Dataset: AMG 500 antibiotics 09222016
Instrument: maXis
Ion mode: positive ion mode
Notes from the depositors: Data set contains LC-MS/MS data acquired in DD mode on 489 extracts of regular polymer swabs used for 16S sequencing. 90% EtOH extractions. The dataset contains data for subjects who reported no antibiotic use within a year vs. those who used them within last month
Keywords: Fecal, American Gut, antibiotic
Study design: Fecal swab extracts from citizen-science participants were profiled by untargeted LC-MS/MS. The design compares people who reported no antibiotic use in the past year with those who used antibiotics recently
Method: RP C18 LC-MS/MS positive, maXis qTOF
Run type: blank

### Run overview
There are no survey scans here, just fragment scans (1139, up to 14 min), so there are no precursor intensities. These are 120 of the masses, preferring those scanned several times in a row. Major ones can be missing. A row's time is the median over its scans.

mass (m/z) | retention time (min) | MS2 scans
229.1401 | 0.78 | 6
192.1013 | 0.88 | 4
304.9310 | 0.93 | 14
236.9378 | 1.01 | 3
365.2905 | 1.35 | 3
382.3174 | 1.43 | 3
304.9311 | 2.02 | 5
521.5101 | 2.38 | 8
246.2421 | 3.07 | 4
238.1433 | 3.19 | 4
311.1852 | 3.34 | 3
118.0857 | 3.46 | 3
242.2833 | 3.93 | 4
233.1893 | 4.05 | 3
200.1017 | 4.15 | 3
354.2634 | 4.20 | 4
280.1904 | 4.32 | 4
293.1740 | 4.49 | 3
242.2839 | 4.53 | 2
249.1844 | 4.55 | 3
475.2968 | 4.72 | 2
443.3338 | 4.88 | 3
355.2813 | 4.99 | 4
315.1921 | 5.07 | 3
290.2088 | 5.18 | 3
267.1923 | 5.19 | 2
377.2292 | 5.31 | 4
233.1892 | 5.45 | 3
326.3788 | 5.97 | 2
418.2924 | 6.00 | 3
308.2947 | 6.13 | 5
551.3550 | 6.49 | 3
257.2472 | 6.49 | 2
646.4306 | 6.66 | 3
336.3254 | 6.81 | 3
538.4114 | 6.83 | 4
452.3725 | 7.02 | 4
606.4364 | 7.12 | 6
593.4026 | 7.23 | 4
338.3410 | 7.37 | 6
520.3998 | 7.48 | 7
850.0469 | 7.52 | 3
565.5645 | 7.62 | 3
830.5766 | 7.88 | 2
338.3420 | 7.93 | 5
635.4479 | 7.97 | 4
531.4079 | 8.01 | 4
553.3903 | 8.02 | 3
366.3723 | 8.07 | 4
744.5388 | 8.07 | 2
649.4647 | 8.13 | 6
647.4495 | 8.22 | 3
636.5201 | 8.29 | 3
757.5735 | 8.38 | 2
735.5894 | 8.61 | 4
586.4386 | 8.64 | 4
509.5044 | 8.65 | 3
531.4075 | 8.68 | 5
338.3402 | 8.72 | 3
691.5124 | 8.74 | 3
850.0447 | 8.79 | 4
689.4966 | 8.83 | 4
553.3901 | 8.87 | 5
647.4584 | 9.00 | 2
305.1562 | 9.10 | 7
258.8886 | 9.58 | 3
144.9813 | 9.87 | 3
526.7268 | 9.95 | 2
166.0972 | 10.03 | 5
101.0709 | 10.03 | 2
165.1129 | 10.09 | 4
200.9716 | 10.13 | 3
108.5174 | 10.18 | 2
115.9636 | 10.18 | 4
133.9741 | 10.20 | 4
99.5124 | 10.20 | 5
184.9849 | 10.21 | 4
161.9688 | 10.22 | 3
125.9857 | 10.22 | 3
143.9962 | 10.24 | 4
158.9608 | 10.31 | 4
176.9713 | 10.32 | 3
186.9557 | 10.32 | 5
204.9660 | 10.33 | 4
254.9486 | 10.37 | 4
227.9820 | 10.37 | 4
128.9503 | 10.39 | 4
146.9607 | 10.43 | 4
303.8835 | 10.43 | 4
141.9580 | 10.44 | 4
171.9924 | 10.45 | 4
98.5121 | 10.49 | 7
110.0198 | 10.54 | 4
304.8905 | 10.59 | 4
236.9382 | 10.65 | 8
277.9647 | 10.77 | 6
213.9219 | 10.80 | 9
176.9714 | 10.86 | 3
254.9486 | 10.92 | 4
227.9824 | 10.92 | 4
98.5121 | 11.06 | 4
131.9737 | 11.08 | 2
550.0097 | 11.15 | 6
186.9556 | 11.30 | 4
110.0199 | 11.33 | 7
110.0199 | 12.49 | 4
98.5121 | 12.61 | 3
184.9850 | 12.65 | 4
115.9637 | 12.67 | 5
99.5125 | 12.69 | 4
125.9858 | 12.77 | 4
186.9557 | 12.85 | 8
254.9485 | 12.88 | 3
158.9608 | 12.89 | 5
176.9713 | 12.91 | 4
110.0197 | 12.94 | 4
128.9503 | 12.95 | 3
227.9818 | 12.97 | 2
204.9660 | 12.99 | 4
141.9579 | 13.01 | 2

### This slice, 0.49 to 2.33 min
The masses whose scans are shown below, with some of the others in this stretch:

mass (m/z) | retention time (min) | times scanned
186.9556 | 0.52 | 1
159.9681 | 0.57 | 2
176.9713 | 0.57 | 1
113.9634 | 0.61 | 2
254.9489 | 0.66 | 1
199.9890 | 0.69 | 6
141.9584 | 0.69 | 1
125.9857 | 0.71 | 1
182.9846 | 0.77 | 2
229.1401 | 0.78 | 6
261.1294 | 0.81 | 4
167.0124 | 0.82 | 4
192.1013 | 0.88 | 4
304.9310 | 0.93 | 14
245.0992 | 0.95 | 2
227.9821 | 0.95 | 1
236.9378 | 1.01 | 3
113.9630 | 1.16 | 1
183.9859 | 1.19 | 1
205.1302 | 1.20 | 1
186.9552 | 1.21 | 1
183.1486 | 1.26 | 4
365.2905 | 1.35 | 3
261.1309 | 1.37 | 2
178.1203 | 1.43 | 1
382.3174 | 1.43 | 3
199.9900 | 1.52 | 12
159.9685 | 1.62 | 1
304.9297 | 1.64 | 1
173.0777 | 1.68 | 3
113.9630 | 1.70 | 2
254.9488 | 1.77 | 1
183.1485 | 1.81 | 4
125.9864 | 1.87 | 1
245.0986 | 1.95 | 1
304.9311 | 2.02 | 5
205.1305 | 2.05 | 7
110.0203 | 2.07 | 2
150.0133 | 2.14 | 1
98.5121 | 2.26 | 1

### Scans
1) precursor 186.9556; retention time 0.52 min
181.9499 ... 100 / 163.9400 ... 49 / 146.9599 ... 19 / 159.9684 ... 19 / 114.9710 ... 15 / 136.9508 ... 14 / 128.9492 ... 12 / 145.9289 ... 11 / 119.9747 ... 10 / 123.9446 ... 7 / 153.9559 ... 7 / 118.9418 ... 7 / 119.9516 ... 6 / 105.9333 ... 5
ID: Reads as inorganic or metal-containing ion. (p = 0.80)

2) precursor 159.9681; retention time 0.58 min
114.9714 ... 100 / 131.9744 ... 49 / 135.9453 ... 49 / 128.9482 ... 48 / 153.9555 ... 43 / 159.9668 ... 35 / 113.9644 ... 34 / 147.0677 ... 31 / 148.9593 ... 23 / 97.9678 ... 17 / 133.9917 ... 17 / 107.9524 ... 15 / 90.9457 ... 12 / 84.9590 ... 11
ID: Reads as inorganic or metal-containing ion. A better scan would help confirm this. (p = 0.77)

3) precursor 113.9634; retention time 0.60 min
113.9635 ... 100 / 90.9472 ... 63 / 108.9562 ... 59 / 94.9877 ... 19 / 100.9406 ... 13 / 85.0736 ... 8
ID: Likely iron adduct ion: FeC2H4NO+. A better scan would help confirm this. (p = 0.93)

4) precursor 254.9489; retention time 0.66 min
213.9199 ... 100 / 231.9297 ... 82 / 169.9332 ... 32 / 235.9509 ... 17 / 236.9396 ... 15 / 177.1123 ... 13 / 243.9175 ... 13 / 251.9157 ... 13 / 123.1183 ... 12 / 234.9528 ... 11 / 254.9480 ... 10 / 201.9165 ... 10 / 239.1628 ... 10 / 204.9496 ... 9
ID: Ion formula probably C7H6Cl3N2O2+. Some main peaks are unassigned, so the spectrum may be mixed.

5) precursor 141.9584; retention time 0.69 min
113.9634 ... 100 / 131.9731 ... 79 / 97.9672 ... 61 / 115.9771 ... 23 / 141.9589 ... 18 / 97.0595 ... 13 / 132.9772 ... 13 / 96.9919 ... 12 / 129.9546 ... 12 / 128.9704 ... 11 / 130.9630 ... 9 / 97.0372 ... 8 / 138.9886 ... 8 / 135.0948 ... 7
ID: Reads as inorganic or metal-containing ion. (p = 0.80)

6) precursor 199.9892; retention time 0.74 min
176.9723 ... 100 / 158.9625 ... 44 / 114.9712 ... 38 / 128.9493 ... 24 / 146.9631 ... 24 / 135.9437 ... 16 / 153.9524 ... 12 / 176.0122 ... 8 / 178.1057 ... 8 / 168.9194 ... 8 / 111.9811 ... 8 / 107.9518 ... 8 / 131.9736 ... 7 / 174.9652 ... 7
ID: Reads as inorganic or metal-containing ion. (p = 0.80)

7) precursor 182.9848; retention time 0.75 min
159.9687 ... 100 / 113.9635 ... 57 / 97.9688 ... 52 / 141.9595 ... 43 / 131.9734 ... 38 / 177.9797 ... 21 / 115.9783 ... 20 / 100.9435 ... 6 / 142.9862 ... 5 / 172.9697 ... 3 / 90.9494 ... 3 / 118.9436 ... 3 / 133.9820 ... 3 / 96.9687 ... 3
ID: Reads as inorganic or metal-containing ion. (p = 0.80)

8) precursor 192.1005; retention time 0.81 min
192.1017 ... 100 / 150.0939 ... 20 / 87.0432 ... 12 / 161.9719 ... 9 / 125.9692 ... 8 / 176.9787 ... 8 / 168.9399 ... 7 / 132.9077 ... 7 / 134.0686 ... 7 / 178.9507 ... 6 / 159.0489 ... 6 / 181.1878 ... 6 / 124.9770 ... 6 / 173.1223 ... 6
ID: Ion formula probably C11H14NO2+. A better scan would help confirm this.

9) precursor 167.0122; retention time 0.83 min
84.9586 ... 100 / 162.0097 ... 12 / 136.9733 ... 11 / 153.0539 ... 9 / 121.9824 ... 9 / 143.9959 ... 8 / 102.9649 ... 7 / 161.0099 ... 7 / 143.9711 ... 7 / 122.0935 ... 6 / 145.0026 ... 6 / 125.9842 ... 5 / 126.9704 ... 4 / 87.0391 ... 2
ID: Likely calcium adduct ion: CaC5H7N2O2+. A better scan would help confirm this. (p = 0.87)

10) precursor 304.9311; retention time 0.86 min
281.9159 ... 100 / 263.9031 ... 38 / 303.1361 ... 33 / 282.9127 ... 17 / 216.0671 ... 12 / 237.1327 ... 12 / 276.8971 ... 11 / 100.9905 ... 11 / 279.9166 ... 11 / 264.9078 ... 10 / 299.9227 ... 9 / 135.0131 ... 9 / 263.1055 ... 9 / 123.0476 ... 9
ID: Reads as inorganic or metal-containing ion. A better scan would help confirm this. (p = 0.65)

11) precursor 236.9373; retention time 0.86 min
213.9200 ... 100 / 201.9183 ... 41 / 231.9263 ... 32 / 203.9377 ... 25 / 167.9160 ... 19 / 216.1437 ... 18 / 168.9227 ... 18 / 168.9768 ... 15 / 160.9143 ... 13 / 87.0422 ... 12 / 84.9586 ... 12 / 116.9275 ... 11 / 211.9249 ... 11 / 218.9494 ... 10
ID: Reads as inorganic or metal-containing ion. (p = 0.80)

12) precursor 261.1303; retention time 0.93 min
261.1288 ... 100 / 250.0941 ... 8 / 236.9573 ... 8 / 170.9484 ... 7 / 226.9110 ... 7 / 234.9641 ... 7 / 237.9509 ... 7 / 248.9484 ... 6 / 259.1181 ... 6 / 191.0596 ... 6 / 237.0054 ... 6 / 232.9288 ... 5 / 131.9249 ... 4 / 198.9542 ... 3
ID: Ion formula probably C10H22NaO6+. This ion alone may not settle the call.

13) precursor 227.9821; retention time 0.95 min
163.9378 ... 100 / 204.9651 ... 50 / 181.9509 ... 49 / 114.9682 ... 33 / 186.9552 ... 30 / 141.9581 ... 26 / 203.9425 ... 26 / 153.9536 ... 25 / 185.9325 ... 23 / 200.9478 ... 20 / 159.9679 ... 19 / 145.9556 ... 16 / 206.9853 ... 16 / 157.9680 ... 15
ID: Reads as inorganic or metal-containing ion. A better scan would help confirm this. (p = 0.75)

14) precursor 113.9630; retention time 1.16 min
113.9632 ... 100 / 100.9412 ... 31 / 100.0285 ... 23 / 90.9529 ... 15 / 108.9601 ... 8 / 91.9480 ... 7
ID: Likely iron adduct ion: FeC2H4NO+. A better scan would help confirm this. (p = 0.93)

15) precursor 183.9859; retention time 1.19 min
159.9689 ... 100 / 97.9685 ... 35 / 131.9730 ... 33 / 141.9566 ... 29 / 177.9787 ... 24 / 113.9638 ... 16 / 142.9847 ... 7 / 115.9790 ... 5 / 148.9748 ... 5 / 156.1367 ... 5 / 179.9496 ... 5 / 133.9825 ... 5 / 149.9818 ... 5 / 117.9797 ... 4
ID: Reads as inorganic or metal-containing ion. (p = 0.80)

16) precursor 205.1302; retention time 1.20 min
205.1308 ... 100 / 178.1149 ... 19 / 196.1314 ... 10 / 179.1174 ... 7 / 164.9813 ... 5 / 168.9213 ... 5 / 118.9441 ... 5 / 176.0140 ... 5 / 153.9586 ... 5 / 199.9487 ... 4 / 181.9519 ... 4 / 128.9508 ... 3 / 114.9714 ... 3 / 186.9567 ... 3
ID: Ion formula probably C10H18N2NaO+. A better scan would help confirm this.

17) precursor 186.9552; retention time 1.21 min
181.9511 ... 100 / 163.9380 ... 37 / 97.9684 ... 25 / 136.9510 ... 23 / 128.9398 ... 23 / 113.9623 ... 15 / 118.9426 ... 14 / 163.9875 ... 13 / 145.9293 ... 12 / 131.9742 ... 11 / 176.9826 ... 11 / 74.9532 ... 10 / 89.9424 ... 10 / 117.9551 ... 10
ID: Reads as inorganic or metal-containing ion. A better scan would help confirm this. (p = 0.68)

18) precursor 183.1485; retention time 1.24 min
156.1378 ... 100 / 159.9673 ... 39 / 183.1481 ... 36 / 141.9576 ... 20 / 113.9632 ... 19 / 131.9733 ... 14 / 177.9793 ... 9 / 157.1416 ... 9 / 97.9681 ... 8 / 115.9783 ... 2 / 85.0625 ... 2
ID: Likely formula C10H18N2O ([M+H]+, ion C10H19N2O+). (p = 0.92).
Peaks:
156.1378 = C9H18NO+
183.1481 = C10H19N2O+ (precursor)

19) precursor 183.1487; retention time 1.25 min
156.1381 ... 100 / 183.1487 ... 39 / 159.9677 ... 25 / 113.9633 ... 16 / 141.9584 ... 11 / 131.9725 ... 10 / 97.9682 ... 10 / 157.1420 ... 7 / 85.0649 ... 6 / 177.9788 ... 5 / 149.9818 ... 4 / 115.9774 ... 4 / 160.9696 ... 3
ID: Likely formula C10H18N2O ([M+H]+, ion C10H19N2O+). (p = 0.92).
Peaks:
85.0649 = C5H9O+
156.1381 = C9H18NO+
183.1487 = C10H19N2O+ (precursor)

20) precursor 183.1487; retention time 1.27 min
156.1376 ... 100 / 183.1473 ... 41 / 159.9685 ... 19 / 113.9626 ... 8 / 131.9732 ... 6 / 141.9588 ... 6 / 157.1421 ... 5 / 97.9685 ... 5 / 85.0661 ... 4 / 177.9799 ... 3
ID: Likely formula C10H18N2O ([M+H]+, ion C10H19N2O+). (p = 0.92).
Peaks:
156.1376 = C9H18NO+
183.1473 = C10H19N2O+ (precursor)

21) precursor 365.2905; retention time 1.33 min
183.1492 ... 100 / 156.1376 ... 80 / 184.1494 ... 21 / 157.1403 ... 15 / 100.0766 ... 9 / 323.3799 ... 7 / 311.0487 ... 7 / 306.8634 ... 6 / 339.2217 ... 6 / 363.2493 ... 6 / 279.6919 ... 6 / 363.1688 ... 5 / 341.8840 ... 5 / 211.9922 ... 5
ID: Ion formula probably C20H37N4O2+. This ion alone may not settle the call. (p = 0.56).
Peaks:
100.0766 = C5H10NO+
156.1376 = C9H18NO+
183.1492 = C10H19N2O+

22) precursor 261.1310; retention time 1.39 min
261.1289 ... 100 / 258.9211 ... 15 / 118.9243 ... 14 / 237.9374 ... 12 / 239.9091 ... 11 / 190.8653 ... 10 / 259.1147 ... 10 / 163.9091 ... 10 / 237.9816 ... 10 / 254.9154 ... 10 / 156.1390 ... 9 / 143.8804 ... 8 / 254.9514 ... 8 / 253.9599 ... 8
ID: Ion formula probably C10H22NaO6+. This ion alone may not settle the call.

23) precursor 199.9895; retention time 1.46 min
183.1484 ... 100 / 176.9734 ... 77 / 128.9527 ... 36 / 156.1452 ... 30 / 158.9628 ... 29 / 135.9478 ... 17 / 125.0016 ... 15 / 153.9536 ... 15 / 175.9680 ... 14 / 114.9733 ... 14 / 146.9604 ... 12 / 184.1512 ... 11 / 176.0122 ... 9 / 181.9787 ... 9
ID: Reads as inorganic or metal-containing ion. A better scan would help confirm this. (p = 0.78)

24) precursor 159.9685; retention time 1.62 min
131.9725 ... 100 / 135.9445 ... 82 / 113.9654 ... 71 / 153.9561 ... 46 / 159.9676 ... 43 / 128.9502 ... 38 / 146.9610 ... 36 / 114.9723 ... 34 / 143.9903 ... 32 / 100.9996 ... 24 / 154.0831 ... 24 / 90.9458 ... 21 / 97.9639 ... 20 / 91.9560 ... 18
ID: Reads as inorganic or metal-containing ion. (p = 0.80)

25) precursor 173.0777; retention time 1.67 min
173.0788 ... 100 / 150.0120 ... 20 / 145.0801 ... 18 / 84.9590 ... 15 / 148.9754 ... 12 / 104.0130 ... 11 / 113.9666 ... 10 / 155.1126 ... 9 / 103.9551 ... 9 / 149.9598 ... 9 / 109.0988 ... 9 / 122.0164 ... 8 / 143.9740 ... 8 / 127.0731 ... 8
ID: Ion formula probably C6H14NaO4+. This ion alone may not settle the call.

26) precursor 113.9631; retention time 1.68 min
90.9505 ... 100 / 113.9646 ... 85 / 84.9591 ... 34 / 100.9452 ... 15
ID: Reads as inorganic or metal-containing ion. A better scan would help confirm this. (p = 0.78)

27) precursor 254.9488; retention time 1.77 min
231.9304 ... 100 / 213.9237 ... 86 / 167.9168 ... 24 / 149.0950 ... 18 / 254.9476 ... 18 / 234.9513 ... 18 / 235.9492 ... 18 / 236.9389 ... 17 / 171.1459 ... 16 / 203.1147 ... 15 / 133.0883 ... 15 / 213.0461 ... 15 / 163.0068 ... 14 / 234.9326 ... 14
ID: Ion formula probably C7H6Cl3N2O2+. Some main peaks are unassigned, so the spectrum may be mixed.

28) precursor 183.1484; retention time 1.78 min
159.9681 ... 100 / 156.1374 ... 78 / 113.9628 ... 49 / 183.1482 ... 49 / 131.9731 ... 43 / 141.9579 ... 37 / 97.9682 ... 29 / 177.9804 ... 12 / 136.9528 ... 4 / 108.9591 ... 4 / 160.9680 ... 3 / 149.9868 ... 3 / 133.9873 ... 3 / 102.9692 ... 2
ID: Likely formula C10H18N2O ([M+H]+, ion C10H19N2O+). Some main peaks are unassigned, so the spectrum may be mixed.

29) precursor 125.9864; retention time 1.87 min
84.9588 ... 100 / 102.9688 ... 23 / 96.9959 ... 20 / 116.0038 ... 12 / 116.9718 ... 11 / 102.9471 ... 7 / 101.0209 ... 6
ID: Likely calcium adduct ion: CaC3H4NO2+. (p = 0.61)

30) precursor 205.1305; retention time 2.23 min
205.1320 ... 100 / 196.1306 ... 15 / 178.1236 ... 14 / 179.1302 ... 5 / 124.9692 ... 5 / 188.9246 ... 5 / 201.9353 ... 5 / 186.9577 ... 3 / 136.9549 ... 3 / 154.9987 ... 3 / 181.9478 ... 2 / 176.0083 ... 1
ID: Ion formula probably C10H18N2NaO+. A better scan would help confirm this.

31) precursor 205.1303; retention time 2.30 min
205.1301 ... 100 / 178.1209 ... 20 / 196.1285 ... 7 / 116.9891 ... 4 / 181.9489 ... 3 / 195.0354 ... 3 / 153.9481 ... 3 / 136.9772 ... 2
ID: Ion formula probably C10H18N2NaO+.

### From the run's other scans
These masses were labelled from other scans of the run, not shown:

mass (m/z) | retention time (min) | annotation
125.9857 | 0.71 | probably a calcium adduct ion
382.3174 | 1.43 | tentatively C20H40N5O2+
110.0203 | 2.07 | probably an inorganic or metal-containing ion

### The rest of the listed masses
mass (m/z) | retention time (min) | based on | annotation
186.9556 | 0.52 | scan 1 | probably an inorganic or metal-containing ion
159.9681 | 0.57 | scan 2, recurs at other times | probably an inorganic or metal-containing ion (perhaps background, or a peak's tail)
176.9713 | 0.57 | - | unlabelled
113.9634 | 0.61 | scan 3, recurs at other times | probably an iron adduct ion (perhaps background, or a peak's tail)
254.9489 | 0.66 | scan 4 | tentatively C7H6Cl3N2O2+ (the spectrum may be mixed)
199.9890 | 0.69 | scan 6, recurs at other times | probably an inorganic or metal-containing ion (perhaps background, or a peak's tail)
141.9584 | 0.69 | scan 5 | probably an inorganic or metal-containing ion
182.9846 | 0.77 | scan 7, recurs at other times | probably an inorganic or metal-containing ion (perhaps background, or a peak's tail)
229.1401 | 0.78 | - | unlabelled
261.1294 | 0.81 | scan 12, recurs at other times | tentatively C10H22NaO6+ (perhaps background, or a peak's tail)
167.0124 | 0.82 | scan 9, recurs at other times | probably a calcium adduct ion (perhaps background, or a peak's tail)
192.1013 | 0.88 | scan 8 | tentatively C11H14NO2+
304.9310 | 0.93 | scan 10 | probably an inorganic or metal-containing ion
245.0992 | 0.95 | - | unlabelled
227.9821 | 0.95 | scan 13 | probably an inorganic or metal-containing ion
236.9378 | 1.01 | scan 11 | probably an inorganic or metal-containing ion
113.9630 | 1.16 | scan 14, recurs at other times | probably an iron adduct ion (perhaps background, or a peak's tail)
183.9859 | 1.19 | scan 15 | probably an inorganic or metal-containing ion
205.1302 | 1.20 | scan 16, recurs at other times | tentatively C10H18N2NaO+ (perhaps background, or a peak's tail)
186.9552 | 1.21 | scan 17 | probably an inorganic or metal-containing ion
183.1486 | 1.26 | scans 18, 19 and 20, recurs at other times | probably C10H18N2O [M+H]+ (perhaps background, or a peak's tail)
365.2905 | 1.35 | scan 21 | tentatively C20H37N4O2+
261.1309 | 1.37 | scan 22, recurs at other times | tentatively C10H22NaO6+ (perhaps background, or a peak's tail)
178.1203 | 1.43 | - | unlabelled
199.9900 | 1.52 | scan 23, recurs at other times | probably an inorganic or metal-containing ion (perhaps background, or a peak's tail)
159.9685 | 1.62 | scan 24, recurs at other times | probably an inorganic or metal-containing ion (perhaps background, or a peak's tail)
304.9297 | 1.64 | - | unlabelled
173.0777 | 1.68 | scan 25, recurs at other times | tentatively C6H14NaO4+ (perhaps background, or a peak's tail)
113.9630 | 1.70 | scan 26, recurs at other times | probably an inorganic or metal-containing ion (perhaps background, or a peak's tail)
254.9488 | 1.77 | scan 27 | tentatively C7H6Cl3N2O2+ (the spectrum may be mixed)
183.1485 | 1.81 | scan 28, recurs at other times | probably C10H18N2O [M+H]+ (the spectrum may be mixed) (perhaps background, or a peak's tail)
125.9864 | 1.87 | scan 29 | probably a calcium adduct ion
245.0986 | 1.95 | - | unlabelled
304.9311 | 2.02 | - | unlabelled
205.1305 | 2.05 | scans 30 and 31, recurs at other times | tentatively C10H18N2NaO+ (perhaps background, or a peak's tail)
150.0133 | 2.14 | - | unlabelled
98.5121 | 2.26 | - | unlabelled